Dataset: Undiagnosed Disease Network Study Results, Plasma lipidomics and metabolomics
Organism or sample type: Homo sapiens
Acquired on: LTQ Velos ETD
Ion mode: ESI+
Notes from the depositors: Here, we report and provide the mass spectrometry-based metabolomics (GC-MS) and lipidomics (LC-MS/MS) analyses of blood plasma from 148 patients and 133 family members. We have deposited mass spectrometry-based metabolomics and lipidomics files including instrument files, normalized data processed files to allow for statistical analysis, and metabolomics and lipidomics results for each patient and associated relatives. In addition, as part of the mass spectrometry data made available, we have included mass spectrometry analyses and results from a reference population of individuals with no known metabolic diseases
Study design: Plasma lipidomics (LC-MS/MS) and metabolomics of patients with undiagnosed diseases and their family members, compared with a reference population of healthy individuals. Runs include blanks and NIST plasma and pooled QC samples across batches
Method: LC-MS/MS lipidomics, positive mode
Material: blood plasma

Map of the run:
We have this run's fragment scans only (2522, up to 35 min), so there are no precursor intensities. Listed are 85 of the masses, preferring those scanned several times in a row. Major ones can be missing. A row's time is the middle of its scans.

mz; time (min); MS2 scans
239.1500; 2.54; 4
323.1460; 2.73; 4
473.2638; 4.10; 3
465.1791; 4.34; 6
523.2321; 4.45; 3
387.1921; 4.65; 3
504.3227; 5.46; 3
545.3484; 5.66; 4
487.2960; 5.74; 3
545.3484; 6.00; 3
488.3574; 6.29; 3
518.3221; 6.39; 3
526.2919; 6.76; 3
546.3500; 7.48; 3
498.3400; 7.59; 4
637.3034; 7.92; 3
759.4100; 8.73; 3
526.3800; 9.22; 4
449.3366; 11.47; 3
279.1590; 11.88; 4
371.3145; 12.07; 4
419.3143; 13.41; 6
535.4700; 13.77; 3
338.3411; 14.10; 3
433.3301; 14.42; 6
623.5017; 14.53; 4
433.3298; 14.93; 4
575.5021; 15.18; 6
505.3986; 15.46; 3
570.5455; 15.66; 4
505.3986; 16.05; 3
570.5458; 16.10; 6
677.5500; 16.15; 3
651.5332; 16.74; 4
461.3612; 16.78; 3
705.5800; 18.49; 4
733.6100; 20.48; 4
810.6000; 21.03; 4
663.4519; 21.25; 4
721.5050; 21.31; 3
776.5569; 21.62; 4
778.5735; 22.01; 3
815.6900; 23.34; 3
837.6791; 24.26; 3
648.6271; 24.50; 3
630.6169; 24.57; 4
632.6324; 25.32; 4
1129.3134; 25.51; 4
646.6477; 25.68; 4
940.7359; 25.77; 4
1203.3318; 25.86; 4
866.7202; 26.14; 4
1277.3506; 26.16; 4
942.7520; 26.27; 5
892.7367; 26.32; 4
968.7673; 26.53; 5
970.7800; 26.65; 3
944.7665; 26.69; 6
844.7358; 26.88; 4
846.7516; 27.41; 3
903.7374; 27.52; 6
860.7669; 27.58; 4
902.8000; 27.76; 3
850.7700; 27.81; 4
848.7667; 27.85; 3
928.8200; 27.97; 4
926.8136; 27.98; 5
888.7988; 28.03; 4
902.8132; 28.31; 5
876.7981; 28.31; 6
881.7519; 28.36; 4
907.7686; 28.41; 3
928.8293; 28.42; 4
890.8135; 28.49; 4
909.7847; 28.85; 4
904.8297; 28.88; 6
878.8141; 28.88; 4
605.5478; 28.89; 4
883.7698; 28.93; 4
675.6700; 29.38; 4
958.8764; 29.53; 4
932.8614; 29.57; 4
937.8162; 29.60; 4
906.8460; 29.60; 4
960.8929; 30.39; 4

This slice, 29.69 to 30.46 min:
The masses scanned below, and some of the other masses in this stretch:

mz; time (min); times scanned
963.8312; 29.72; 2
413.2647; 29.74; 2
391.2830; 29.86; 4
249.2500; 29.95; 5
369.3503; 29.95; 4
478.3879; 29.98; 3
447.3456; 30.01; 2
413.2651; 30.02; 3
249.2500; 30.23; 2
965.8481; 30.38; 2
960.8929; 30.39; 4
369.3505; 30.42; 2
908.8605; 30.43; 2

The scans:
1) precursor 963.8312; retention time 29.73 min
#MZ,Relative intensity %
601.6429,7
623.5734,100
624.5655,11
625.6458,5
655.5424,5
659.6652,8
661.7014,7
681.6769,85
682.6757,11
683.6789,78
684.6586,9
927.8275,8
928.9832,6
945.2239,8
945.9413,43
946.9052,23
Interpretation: Ion formula probably C61H112NaO6+.
Annotated peaks: 625.6458: C41H85O3+ | 659.6652: C43H88NaO2+ | 681.6769: C44H89O4+

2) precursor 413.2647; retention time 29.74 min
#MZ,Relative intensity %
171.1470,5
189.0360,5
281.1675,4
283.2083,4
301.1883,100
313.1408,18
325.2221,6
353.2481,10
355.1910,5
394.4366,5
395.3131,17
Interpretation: Ion formula probably C24H38NaO4+. This scan alone may not settle the call.

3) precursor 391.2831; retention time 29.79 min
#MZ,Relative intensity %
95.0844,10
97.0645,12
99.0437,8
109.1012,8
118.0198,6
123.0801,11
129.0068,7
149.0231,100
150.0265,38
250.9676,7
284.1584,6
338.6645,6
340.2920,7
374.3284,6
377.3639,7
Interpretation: Likely formula C24H38O4 ([M+H]+, ion C24H39O4+). Estimated probability 0.81. Class: Benzene and substituted derivatives.
Possible structures for C24H38O4 [M+H]+ (probability): Dioctyl Phthalate, CCCCCCCCOC(=O)c1ccccc1C(=O)OCCCCCCCC (0.05) | Diisooctyl phthalate, CC(C)CCCCCOC(=O)c1ccccc1C(=O)OCCCCCC(C)C (0.04) | Di-n-2-propylpentylphthalate, CCCC(CCC)COC(=O)c1ccccc1C(=O)OCC(CCC)CCC (0.03) | none of these (0.88)
Annotated peaks: 95.0844: C7H11+ | 97.0645: C6H9O+ | 99.0437: C5H7O2+ | 109.1012: C8H13+ | 123.0801: C8H11O+ | 149.0231: C8H5O3+

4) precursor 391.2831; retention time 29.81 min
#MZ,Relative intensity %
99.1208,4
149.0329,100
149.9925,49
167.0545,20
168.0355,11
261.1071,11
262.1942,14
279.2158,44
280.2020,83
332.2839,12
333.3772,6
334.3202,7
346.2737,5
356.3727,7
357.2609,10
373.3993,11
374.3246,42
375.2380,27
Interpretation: Ion formula probably C24H39O4+. This scan alone may not settle the call. Some main peaks are unassigned, so the spectrum may be mixed.

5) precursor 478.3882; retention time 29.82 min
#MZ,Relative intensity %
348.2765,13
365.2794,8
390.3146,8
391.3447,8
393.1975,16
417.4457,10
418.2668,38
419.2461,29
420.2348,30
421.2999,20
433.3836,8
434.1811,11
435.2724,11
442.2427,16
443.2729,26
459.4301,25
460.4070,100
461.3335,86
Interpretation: Ion formula probably C29H52NO4+. This scan alone may not settle the call.

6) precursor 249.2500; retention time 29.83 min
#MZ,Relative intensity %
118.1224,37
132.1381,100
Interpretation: Unassigned.

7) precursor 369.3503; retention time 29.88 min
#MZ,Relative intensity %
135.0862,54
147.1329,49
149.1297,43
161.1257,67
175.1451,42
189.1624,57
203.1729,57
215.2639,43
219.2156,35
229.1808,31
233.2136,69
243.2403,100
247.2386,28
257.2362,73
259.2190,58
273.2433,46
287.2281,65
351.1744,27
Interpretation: Ion formula probably C27H45+. This scan alone may not settle the call. Some main peaks are unassigned, so the spectrum may be mixed.

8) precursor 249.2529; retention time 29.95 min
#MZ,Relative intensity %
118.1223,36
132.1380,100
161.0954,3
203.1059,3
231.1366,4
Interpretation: By mass alone: 132.1380 C7H18NO+, 118.1223 C6H16NO+.

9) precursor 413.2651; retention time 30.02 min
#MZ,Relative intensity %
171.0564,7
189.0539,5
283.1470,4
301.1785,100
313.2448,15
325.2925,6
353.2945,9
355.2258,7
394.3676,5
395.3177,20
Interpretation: Ion formula probably C24H38NaO4+. Estimated probability 0.69.
Annotated peaks: 189.0539: C11H9O3+ | 301.1785: C19H25O3+

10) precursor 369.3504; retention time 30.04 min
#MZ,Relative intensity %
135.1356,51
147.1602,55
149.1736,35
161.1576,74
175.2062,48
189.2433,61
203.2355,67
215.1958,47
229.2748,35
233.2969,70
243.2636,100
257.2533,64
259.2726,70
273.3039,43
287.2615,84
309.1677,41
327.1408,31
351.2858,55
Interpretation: Ion formula C27H45+; adduct and structure open. This scan alone may not settle the call. Some main peaks are unassigned, so the spectrum may be mixed.

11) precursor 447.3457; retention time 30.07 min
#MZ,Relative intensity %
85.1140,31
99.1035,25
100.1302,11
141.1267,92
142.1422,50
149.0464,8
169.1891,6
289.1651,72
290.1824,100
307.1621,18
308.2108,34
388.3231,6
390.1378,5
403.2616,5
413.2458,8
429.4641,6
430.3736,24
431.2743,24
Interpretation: Ion formula probably C28H47O4+. Some main peaks are unassigned, so the spectrum may be mixed.

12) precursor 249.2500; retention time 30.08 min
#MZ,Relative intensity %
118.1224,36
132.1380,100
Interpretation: Unknown.

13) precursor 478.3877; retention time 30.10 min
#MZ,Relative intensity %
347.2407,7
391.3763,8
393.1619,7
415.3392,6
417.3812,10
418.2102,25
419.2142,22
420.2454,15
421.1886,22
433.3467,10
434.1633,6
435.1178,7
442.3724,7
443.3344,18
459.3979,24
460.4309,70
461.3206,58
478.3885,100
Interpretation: Ion formula probably C29H52NO4+. This scan alone may not settle the call.

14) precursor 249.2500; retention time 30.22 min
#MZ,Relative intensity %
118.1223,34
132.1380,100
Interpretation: No annotation.

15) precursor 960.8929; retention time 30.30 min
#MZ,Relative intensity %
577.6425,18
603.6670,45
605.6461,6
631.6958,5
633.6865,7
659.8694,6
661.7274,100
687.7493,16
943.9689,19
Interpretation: Ion formula probably C61H118NO6+.

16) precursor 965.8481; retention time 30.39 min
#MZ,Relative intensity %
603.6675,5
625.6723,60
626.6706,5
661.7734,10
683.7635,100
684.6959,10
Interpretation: Ion formula C61H114NaO6+; adduct and structure open. This scan alone may not settle the call.

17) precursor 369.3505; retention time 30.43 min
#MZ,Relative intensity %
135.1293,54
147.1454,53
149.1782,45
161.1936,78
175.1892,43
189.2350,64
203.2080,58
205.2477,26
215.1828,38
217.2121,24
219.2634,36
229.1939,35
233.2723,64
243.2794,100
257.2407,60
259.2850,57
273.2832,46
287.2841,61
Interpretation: Ion formula probably C27H45+. This scan alone may not settle the call. Some main peaks are unassigned, so the spectrum may be mixed.

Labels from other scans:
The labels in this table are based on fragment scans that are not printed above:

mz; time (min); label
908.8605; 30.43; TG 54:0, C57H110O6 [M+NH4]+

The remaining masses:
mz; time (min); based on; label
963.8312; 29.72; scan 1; tentatively C61H112NaO6+
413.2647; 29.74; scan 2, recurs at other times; tentatively C24H38NaO4+ (perhaps background, or a peak's tail)
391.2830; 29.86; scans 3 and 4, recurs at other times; probably C24H38O4 [M+H]+ (perhaps background, or a peak's tail)
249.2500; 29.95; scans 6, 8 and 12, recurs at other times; unlabelled (perhaps background, or a peak's tail)
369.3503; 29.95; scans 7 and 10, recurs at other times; tentatively C27H45+ (the spectrum may be mixed) (perhaps background, or a peak's tail)
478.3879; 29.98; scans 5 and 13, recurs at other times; tentatively C29H52NO4+ (perhaps background, or a peak's tail)
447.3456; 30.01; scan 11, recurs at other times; tentatively C28H47O4+ (the spectrum may be mixed) (perhaps background, or a peak's tail)
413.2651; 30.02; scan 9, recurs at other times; tentatively C24H38NaO4+ (perhaps background, or a peak's tail)
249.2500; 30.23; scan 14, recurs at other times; unlabelled (perhaps background, or a peak's tail)
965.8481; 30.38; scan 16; probably C61H114NaO6+
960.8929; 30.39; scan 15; tentatively C61H118NO6+
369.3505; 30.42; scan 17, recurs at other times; tentatively C27H45+ (the spectrum may be mixed) (perhaps background, or a peak's tail)